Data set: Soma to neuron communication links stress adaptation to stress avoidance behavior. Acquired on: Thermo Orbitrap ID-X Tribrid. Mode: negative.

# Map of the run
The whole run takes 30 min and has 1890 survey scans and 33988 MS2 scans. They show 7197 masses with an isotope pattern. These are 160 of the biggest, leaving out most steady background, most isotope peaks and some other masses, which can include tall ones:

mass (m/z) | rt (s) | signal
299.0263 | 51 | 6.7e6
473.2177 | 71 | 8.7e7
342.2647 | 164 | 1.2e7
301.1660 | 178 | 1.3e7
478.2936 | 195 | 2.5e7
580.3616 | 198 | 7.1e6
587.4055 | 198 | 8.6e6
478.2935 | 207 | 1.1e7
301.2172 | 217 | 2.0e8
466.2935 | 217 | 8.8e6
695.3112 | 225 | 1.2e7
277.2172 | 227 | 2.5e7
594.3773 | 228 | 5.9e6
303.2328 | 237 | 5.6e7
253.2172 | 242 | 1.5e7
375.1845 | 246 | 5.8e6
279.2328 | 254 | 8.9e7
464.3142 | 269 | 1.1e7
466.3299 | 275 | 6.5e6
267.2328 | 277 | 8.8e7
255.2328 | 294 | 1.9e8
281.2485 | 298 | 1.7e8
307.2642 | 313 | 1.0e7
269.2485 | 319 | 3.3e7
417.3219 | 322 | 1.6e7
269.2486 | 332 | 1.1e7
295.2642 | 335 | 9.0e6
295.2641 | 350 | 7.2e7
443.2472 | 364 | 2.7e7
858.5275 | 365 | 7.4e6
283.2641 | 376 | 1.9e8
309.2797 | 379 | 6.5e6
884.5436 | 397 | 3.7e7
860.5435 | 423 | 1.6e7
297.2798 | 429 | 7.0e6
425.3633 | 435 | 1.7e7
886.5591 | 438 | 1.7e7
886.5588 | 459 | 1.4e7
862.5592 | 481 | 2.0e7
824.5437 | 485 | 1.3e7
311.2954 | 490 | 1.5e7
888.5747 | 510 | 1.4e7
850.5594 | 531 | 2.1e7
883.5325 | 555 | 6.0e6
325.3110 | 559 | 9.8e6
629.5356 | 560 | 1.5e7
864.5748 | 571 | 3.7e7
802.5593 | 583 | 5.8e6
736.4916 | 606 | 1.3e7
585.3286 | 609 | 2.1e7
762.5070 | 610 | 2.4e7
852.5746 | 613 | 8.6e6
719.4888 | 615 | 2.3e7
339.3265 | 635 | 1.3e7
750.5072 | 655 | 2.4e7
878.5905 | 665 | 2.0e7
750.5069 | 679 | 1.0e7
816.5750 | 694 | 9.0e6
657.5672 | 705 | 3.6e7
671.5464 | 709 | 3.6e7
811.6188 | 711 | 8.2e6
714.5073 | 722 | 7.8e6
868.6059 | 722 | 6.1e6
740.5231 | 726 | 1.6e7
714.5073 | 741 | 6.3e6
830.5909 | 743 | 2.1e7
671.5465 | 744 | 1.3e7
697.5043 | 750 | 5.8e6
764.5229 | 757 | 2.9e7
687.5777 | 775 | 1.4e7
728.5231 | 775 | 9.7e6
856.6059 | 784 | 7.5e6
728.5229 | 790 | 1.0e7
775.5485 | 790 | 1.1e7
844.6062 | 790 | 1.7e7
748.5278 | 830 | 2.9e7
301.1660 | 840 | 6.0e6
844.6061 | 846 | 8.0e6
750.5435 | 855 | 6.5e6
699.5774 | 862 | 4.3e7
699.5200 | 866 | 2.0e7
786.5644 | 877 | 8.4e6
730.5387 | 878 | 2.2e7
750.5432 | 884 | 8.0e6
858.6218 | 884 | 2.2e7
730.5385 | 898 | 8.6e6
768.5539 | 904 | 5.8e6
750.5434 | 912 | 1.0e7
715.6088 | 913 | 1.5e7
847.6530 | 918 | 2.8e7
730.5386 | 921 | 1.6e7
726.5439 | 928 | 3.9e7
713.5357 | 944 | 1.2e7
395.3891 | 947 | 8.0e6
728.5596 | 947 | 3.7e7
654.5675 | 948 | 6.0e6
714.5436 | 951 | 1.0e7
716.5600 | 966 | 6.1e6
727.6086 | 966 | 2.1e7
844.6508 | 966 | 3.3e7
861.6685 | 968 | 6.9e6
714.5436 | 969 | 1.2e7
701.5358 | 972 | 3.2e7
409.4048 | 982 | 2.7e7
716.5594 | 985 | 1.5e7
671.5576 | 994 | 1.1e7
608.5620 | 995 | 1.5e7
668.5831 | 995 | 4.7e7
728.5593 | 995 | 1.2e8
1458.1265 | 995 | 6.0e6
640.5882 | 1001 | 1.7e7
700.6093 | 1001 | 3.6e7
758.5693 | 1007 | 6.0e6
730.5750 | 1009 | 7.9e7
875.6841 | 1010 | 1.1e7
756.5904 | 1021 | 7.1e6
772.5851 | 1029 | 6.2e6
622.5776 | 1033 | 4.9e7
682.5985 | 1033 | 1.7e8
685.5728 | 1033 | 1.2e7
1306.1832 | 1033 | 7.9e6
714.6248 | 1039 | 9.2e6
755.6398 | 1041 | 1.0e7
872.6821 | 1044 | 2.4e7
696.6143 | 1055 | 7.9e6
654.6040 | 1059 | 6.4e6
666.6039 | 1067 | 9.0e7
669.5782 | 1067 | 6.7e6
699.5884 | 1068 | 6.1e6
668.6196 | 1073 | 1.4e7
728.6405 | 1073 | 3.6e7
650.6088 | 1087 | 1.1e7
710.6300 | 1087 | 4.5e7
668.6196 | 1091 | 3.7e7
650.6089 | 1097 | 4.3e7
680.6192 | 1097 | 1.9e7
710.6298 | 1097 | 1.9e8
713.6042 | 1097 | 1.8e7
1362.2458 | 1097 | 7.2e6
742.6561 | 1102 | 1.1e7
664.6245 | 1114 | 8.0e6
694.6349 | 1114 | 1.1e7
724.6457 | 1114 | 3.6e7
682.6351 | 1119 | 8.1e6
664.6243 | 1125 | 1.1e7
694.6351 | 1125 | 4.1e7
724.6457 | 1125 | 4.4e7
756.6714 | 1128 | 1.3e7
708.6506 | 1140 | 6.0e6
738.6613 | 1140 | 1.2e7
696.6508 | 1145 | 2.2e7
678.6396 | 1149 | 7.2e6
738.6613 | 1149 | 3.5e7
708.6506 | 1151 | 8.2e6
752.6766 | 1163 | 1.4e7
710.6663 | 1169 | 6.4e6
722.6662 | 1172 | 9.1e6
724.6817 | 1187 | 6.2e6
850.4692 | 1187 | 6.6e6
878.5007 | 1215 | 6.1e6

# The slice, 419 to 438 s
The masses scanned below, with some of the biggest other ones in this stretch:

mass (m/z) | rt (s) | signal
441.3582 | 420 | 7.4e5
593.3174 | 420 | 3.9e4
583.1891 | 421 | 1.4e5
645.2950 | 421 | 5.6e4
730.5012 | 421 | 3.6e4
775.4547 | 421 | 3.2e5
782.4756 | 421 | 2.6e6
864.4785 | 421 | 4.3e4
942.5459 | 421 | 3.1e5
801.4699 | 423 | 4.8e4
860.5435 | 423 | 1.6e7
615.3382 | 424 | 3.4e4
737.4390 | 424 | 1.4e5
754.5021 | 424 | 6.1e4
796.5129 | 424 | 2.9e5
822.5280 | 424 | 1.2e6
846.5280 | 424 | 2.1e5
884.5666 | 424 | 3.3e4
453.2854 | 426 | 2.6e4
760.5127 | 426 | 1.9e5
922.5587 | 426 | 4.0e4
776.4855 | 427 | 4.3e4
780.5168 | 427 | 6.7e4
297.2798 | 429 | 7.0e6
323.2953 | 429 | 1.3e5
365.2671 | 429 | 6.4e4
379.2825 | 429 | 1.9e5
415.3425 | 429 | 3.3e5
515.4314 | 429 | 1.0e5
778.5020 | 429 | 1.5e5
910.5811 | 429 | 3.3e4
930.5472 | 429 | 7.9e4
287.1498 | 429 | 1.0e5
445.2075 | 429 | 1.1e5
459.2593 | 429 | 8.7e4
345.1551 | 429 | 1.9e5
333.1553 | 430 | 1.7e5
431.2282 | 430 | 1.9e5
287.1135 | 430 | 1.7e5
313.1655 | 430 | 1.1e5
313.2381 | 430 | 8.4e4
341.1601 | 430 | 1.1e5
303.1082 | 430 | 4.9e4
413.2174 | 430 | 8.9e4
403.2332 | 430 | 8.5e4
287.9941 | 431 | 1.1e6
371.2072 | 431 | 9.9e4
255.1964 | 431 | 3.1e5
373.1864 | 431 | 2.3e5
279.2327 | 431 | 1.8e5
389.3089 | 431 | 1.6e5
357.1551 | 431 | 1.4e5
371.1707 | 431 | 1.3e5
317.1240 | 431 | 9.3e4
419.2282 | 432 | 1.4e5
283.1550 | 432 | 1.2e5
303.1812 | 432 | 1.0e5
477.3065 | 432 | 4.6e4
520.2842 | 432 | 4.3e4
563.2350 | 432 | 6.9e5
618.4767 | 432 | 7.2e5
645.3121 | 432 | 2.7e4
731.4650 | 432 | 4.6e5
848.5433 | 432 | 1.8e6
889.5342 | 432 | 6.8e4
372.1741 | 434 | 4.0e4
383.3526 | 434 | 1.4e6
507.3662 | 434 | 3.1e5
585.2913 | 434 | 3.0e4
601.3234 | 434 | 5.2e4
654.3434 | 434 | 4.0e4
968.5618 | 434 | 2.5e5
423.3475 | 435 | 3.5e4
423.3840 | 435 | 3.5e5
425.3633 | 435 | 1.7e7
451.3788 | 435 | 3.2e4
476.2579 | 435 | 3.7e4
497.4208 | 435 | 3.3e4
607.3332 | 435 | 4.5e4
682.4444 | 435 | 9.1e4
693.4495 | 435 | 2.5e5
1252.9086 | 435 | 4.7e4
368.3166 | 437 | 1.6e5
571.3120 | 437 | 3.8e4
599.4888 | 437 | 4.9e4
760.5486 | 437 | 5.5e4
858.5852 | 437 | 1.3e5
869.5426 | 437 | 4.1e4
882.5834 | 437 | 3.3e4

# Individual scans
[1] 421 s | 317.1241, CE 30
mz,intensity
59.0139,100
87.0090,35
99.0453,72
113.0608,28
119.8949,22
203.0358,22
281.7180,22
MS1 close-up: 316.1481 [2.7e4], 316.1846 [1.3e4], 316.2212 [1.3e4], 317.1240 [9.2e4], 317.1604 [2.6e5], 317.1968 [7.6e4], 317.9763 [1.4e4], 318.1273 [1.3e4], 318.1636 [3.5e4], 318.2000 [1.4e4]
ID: Tentative composition C14H21O8-. The spectrum may be mixed.
Fragment ions: m/z 59.0139 C2H3O2- | m/z 87.0090 C3H3O3- | m/z 99.0453 C5H7O2- | m/z 113.0608 C6H9O2- | m/z 203.0358 C11H7O4-

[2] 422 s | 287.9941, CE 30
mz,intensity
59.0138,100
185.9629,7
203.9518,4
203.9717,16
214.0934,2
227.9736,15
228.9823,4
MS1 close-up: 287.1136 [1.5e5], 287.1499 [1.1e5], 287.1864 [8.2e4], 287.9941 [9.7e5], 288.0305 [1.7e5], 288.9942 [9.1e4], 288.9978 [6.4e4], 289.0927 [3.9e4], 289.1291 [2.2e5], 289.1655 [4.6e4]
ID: Precursor loses C2H4O2 to 227.9736. Formula candidates: C8H8N3O5P2-, score 0.61. Top candidate: [M-H]- of C8H9N3O5P2. Assuming C8H8N3O5P2-: peaks explained: 227.9736 C6H4N3O3P2-, 59.0138 C2H3O2-. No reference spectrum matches.

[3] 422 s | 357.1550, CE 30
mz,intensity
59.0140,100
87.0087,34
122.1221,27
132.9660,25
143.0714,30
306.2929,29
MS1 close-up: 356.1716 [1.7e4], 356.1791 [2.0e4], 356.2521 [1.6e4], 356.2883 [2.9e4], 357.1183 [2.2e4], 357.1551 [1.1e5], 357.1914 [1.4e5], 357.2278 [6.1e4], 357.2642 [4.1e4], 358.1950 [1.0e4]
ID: Ion formula C17H25O8-; adduct and structure open.
Fragment ions: m/z 59.0140 C2H3O2- | m/z 87.0087 C3H3O3- | m/z 143.0714 C7H11O3-

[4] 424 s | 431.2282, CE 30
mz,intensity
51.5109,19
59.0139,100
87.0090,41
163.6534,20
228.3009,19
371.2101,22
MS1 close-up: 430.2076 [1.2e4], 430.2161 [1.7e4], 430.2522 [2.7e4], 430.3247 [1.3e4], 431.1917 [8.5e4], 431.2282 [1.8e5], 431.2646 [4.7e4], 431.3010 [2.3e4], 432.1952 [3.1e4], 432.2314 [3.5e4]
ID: Tentative composition C21H35O9-.
Fragment ions: m/z 59.0139 C2H3O2- | m/z 87.0090 C3H3O3-

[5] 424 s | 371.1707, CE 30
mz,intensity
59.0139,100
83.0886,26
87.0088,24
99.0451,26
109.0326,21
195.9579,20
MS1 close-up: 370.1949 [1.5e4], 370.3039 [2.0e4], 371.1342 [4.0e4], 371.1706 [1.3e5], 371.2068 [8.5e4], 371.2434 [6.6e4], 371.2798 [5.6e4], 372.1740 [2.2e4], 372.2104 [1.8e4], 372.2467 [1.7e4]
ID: Tentative composition C18H27O8-. The spectrum may be mixed.
Fragment ions: m/z 59.0139 C2H3O2- | m/z 87.0088 C3H3O3- | m/z 99.0451 C5H7O2-

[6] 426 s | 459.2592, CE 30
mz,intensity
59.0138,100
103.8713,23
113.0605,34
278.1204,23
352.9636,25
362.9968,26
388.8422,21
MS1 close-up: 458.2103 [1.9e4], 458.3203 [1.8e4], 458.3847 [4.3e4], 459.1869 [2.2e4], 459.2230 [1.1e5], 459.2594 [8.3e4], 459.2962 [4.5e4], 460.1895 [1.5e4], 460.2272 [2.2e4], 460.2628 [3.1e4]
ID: Tentative composition C23H39O9-. This scan alone may not settle the call. The spectrum may be mixed.
Fragment ions: m/z 59.0138 C2H3O2- | m/z 113.0605 C6H9O2-

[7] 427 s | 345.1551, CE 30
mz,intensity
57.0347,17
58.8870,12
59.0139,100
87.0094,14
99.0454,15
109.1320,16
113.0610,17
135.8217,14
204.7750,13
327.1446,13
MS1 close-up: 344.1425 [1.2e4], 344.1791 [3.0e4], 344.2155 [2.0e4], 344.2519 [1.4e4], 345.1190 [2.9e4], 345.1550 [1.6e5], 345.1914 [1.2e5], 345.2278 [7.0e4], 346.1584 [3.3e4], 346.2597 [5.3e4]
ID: Ion formula C16H25O8-; adduct and structure open.
Fragment ions: m/z 57.0347 C3H5O- | m/z 59.0139 C2H3O2- | m/z 87.0094 C3H3O3- | m/z 99.0454 C5H7O2- | m/z 113.0610 C6H9O2- | m/z 327.1446 C16H23O7- (H2O lost)

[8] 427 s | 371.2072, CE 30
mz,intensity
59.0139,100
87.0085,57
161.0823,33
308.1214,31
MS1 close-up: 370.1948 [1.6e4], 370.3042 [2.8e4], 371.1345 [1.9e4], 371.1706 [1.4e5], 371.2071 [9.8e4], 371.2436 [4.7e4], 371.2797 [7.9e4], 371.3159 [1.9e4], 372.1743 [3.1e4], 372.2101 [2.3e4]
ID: Ion formula C19H31O7-; adduct and structure open.
Fragment ions: m/z 59.0139 C2H3O2- | m/z 87.0085 C3H3O3- | m/z 161.0823 C7H13O4-

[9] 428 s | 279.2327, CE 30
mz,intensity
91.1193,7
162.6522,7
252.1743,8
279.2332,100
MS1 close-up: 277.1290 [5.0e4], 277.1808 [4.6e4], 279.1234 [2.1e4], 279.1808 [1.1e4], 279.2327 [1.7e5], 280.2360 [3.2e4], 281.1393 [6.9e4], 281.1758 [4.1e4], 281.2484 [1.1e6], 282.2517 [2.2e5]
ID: Ion formula C18H31O2-; adduct and structure open. Possibly formed in the source.

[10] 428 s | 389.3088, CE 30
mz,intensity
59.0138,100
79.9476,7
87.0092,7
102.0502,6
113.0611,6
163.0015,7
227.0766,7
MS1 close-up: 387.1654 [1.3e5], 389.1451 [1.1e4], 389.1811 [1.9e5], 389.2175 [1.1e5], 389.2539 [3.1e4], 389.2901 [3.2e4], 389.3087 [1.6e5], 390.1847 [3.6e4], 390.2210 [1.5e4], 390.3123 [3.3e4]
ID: Formula candidates: C22H45O3S-, score 0.57. Top candidate: [M-H]- of C22H46O3S. Assuming C22H45O3S-: assigned ions: 113.0611 C6H9O2-, 87.0092 C3H3O3-, 59.0138 C2H3O2-. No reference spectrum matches. The spectrum may be mixed.

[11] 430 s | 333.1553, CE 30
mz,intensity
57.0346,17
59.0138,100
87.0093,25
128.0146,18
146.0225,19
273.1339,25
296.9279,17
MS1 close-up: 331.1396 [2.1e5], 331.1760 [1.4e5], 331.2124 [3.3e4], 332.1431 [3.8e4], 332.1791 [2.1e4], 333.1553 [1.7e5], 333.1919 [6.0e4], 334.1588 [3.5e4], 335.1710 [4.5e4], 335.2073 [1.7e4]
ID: Ion formula C15H25O8-; adduct and structure open.
Fragment ions: m/z 57.0346 C3H5O- | m/z 59.0138 C2H3O2- | m/z 87.0093 C3H3O3- | m/z 273.1339 C13H21O6- (C2H4O2 lost)

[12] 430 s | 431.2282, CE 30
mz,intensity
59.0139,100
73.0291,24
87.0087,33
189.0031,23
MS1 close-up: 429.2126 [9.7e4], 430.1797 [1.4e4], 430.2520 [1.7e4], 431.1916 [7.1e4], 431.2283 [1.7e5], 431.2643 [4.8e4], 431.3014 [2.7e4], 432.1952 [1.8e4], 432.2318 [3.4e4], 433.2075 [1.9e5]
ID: Tentative composition C21H35O9-.
Fragment ions: m/z 59.0139 C2H3O2- | m/z 73.0291 C3H5O2- | m/z 87.0087 C3H3O3- | m/z 189.0031 C6H5O7-

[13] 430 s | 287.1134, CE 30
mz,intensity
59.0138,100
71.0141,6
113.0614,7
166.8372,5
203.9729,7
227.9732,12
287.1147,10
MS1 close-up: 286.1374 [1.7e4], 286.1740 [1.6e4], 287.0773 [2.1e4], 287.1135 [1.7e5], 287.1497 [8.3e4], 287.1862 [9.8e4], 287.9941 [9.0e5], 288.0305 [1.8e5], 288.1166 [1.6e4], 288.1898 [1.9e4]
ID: Tentative composition C13H19O7-. The spectrum may be mixed.
Fragment ions: m/z 59.0138 C2H3O2- | m/z 71.0141 C3H3O2- | m/z 113.0614 C6H9O2- (C7H10O5 lost) | m/z 287.1147 precursor

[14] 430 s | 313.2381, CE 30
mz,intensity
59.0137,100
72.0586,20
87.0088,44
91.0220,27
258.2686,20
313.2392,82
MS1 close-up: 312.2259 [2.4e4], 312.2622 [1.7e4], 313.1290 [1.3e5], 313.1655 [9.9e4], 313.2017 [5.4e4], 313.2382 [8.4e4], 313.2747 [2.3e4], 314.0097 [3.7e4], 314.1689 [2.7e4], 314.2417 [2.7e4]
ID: Tentative composition C18H33O4-. The spectrum may be mixed.
Fragment ions: m/z 59.0137 C2H3O2- | m/z 87.0088 C3H3O3- | m/z 313.2392 precursor

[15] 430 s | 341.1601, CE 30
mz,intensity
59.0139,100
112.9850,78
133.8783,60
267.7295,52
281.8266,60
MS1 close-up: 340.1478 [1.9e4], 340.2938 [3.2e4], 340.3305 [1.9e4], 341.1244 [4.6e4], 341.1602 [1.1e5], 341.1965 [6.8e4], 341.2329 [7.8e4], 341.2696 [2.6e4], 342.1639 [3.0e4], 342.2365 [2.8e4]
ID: Ion formula C17H25O7-; adduct and structure open. This scan alone may not settle the call. The spectrum may be mixed.

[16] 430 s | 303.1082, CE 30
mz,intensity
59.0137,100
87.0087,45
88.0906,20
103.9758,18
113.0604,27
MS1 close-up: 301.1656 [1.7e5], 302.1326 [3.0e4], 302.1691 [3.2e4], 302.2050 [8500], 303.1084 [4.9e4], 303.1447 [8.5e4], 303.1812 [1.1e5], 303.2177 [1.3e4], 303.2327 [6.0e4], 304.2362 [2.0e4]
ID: Tentative composition C13H19O8-. The spectrum may be mixed.
Fragment ions: m/z 59.0137 C2H3O2- | m/z 87.0087 C3H3O3- | m/z 113.0604 C6H9O2- (C7H10O6 lost)

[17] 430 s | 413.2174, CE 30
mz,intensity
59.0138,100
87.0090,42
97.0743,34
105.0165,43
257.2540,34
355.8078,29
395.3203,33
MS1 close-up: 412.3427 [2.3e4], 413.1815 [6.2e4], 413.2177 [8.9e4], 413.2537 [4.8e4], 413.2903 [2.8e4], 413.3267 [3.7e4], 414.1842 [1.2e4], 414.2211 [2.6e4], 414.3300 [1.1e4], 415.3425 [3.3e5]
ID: Tentative composition C21H33O8-. This scan alone may not settle the call. Some main peaks are unassigned, so the spectrum may be mixed. The spectrum may be mixed.

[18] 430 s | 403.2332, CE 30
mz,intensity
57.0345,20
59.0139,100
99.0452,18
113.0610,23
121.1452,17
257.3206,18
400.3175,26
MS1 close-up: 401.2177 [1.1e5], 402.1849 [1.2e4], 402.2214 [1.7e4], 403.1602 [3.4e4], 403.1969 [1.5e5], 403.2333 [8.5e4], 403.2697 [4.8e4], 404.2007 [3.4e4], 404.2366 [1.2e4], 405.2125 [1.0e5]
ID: Ion formula C20H35O8-; adduct and structure open.
Fragment ions: m/z 57.0345 C3H5O- | m/z 59.0139 C2H3O2- | m/z 99.0452 C5H7O2- | m/z 113.0610 C6H9O2-

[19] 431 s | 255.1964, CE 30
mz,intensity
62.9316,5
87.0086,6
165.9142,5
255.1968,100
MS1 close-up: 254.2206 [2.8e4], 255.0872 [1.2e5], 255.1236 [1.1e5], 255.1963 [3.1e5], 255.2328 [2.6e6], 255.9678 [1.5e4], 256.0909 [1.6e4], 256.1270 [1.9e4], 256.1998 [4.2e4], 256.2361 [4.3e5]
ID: Tentative composition C15H27O3-. The spectrum may be mixed.

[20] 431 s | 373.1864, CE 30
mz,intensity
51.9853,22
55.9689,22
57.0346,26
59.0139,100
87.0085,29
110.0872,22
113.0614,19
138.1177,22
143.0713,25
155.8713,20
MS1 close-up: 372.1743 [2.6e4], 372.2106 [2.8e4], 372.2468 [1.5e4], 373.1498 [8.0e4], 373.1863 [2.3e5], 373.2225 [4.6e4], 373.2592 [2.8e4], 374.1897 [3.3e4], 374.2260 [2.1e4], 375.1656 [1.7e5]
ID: Ion formula C18H29O8-; adduct and structure open.
Fragment ions: m/z 57.0346 C3H5O- | m/z 59.0139 C2H3O2- | m/z 87.0085 C3H3O3- | m/z 113.0614 C6H9O2- | m/z 143.0713 C7H11O3-

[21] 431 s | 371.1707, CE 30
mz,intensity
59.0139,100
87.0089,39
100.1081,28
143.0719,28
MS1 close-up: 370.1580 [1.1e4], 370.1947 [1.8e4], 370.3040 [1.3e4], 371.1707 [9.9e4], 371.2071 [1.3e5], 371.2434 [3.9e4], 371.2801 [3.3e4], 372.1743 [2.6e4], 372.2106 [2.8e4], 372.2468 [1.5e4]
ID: Ion formula C18H27O8-; adduct and structure open.
Fragment ions: m/z 59.0139 C2H3O2- | m/z 87.0089 C3H3O3- | m/z 143.0719 C7H11O3-

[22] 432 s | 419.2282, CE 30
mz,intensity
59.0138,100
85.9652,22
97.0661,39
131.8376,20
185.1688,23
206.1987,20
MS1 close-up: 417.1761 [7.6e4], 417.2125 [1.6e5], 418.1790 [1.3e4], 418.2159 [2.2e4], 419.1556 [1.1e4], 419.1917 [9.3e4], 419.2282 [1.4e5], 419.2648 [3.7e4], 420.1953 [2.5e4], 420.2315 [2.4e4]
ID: Ion formula C20H35O9-; adduct and structure open. This scan alone may not settle the call. The spectrum may be mixed.
Fragment ions: m/z 59.0138 C2H3O2- | m/z 97.0661 C6H9O-

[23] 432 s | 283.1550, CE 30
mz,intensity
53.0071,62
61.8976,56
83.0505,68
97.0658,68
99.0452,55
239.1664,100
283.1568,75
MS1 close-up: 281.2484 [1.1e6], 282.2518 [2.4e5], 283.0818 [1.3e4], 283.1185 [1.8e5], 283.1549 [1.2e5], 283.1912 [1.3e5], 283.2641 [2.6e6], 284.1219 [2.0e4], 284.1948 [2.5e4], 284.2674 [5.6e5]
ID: Tentative composition C15H23O5-. The spectrum may be mixed.

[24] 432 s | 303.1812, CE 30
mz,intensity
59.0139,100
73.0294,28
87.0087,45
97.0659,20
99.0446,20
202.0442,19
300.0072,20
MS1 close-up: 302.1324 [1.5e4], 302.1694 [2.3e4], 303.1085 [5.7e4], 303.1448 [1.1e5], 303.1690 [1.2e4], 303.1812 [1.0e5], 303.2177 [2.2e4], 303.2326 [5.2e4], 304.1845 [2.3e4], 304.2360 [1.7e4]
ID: Tentative composition C15H27O6-. The spectrum may be mixed.
Fragment ions: m/z 59.0139 C2H3O2- | m/z 73.0294 C3H5O2- | m/z 87.0087 C3H3O3- | m/z 97.0659 C6H9O- | m/z 99.0446 C5H7O2-

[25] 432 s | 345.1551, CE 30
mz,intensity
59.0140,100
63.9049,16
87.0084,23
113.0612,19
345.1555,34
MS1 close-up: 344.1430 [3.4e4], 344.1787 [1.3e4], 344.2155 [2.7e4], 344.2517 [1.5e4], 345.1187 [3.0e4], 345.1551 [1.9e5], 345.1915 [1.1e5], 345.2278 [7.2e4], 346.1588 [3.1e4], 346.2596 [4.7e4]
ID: Ion formula C16H25O8-; adduct and structure open.
Fragment ions: m/z 59.0140 C2H3O2- | m/z 87.0084 C3H3O3- | m/z 113.0612 C6H9O2- | m/z 345.1555 precursor

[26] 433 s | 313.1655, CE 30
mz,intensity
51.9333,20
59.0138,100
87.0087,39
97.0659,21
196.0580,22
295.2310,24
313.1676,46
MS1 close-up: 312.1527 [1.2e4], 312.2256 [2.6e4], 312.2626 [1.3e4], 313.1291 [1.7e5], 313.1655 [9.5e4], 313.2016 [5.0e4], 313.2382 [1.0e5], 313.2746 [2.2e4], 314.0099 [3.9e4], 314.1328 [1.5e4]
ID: Tentative composition C16H25O6-. The spectrum may be mixed.
Fragment ions: m/z 59.0138 C2H3O2- | m/z 87.0087 C3H3O3- | m/z 97.0659 C6H9O- | m/z 313.1676 precursor

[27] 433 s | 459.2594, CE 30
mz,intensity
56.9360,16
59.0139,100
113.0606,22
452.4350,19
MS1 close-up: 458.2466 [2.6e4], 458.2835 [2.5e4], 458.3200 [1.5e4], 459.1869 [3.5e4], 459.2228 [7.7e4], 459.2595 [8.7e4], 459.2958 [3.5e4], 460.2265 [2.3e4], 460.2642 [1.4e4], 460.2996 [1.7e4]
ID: Tentative composition C23H39O9-. The spectrum may be mixed.
Fragment ions: m/z 59.0139 C2H3O2- | m/z 113.0606 C6H9O2-

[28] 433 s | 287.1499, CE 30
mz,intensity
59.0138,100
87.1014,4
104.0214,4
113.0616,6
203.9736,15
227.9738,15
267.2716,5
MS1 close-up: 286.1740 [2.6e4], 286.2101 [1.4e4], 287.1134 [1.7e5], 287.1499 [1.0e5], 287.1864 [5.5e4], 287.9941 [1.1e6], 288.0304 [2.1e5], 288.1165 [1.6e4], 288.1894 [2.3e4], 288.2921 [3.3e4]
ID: Tentative composition C14H23O6-. The spectrum may be mixed.
Fragment ions: m/z 59.0138 C2H3O2- | m/z 113.0616 C6H9O2- (C8H14O4 lost)

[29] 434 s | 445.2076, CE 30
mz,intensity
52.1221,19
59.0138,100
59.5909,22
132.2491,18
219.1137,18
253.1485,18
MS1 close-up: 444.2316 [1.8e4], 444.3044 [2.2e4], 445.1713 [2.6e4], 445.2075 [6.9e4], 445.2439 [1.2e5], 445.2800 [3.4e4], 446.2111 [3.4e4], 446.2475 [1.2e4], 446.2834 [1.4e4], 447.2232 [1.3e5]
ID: Tentative composition C21H33O10-. This scan alone may not settle the call. The spectrum may be mixed.
Fragment ions: m/z 59.0138 C2H3O2-

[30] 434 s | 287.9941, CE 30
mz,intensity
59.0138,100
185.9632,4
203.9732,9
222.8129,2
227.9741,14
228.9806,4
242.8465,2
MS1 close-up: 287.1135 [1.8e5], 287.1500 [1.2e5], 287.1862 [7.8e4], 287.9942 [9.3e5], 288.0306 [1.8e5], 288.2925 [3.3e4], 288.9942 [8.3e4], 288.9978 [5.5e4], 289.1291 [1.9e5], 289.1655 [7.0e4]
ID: Precursor loses C2H4O2 to 227.9741. Formula candidates: C8H8N3O5P2-, score 0.53. Top candidate: [M-H]- of C8H9N3O5P2. Assuming C8H8N3O5P2-: assigned ions: 227.9741 C6H4N3O3P2-, 203.9732 C4H4N3O3P2-, 59.0138 C2H3O2-. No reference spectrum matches.

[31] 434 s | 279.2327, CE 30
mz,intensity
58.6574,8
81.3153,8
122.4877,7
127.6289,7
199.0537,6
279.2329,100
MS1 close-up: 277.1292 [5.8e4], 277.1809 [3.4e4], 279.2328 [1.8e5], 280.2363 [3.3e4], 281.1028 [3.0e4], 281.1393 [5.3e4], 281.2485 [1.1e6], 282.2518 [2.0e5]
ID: Ion formula C18H31O2-; adduct and structure open. Possibly formed in the source.

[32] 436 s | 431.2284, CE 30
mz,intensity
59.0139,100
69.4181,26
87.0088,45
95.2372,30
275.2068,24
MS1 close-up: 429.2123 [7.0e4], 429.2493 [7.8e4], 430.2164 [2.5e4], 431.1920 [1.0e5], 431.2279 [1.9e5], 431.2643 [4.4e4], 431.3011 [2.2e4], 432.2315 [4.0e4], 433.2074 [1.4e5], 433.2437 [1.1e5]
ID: Ion formula C21H35O9-; adduct and structure open. This scan alone may not settle the call.
Fragment ions: m/z 59.0139 C2H3O2- | m/z 87.0088 C3H3O3-

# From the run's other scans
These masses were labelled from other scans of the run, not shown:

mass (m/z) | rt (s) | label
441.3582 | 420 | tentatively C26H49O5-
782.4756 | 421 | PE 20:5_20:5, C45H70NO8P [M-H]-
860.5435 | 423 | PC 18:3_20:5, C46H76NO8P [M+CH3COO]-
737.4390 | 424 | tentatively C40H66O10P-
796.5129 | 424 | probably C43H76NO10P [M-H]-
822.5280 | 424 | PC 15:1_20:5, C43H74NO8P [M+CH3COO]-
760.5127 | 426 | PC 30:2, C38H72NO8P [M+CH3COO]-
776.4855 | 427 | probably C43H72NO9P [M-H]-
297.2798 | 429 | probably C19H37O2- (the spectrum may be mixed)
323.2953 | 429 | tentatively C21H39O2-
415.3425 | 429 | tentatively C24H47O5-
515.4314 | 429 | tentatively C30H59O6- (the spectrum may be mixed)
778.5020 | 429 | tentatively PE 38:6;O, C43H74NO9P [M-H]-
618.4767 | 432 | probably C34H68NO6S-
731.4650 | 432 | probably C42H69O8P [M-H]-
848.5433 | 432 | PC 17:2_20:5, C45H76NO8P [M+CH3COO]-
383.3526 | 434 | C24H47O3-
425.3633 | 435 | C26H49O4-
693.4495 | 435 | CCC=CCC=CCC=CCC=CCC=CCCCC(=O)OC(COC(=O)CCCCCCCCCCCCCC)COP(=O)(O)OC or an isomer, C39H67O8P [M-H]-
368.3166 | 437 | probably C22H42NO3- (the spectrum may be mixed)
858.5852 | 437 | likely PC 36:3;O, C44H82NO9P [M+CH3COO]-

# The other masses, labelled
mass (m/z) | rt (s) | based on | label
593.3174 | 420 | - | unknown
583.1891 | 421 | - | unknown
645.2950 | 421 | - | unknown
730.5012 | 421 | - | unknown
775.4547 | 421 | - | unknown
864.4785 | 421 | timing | probably [M-H+CH3COONa]- of the molecule that gives 782.4756 (PE 20:5_20:5)
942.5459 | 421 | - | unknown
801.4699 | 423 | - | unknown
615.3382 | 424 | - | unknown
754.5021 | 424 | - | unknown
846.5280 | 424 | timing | probably [M+HCOO]- of the molecule that gives 860.5435 (PC 18:3_20:5)
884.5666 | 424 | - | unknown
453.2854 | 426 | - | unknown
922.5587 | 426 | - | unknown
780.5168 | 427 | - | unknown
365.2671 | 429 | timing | probably [M-H+HCOONa]- of the molecule that gives 297.2798 (C19H38O2)
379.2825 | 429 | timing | probably [M-H+CH3COONa]- of the molecule that gives 297.2798 (C19H38O2)
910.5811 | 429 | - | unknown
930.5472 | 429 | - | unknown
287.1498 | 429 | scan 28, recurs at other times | tentatively C14H23O6- (the spectrum may be mixed) (perhaps background, or a peak's tail)
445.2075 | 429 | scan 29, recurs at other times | tentatively C21H33O10- (the spectrum may be mixed) (perhaps background, or a peak's tail)
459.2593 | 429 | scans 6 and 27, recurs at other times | tentatively C23H39O9- (the spectrum may be mixed) (perhaps background, or a peak's tail)
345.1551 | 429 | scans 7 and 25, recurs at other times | C16H25O8- (perhaps background, or a peak's tail)
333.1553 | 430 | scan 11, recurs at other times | C15H25O8- (perhaps background, or a peak's tail)
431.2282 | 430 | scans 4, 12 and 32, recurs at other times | tentatively C21H35O9- (perhaps background, or a peak's tail)
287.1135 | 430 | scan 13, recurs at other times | tentatively C13H19O7- (the spectrum may be mixed) (perhaps background, or a peak's tail)
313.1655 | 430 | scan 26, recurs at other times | tentatively C16H25O6- (the spectrum may be mixed) (perhaps background, or a peak's tail)
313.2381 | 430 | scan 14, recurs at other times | tentatively C18H33O4- (the spectrum may be mixed) (perhaps background, or a peak's tail)
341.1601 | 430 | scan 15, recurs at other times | probably C17H25O7- (the spectrum may be mixed) (perhaps background, or a peak's tail)
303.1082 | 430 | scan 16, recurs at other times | tentatively C13H19O8- (the spectrum may be mixed) (perhaps background, or a peak's tail)
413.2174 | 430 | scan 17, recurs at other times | tentatively C21H33O8- (the spectrum may be mixed) (perhaps background, or a peak's tail)
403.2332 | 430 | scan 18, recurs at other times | C20H35O8- (perhaps background, or a peak's tail)
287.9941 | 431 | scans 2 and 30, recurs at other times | unknown (perhaps background, or a peak's tail)
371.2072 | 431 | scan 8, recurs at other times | C19H31O7- (perhaps background, or a peak's tail)
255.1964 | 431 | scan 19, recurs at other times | tentatively C15H27O3- (the spectrum may be mixed) (perhaps background, or a peak's tail)
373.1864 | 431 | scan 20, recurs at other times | C18H29O8- (perhaps background, or a peak's tail)
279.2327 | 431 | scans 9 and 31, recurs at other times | probably C18H31O2- (perhaps background, or a peak's tail)
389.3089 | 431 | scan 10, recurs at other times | unknown (perhaps background, or a peak's tail)
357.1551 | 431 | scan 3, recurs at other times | C17H25O8- (perhaps background, or a peak's tail)
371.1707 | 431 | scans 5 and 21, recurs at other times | tentatively C18H27O8- (the spectrum may be mixed) (perhaps background, or a peak's tail)
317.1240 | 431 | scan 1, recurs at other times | tentatively C14H21O8- (the spectrum may be mixed) (perhaps background, or a peak's tail)
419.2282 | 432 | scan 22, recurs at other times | probably C20H35O9- (the spectrum may be mixed) (perhaps background, or a peak's tail)
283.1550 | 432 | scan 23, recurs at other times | tentatively C15H23O5- (the spectrum may be mixed) (perhaps background, or a peak's tail)
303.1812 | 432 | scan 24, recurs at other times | tentatively C15H27O6- (the spectrum may be mixed) (perhaps background, or a peak's tail)
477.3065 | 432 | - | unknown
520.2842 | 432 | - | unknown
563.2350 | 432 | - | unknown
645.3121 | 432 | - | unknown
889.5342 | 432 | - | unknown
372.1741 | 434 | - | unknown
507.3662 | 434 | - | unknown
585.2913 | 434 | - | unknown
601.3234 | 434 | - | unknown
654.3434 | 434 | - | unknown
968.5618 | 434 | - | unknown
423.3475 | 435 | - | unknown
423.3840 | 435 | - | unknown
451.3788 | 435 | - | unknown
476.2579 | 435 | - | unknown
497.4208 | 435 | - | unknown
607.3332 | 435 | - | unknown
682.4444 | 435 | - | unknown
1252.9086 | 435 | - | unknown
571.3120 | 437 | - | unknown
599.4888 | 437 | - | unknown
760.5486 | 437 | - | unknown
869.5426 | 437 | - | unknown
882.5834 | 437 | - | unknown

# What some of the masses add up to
- At 421 s, 2 masses probably come from one molecule, PE 20:5_20:5 (C45H70NO8P): 782.4756 [M-H]- and 864.4785 [M-H+CH3COONa]-.
- At 423 s, 2 masses probably come from one molecule, PC 18:3_20:5 (C46H76NO8P): 860.5435 [M+CH3COO]- and 846.5280 [M+HCOO]-.
- At 429 s, 3 masses probably come from one molecule, C19H38O2: 297.2798 [M-H]-, 365.2671 [M-H+HCOONa]- and 379.2825 [M-H+CH3COONa]-.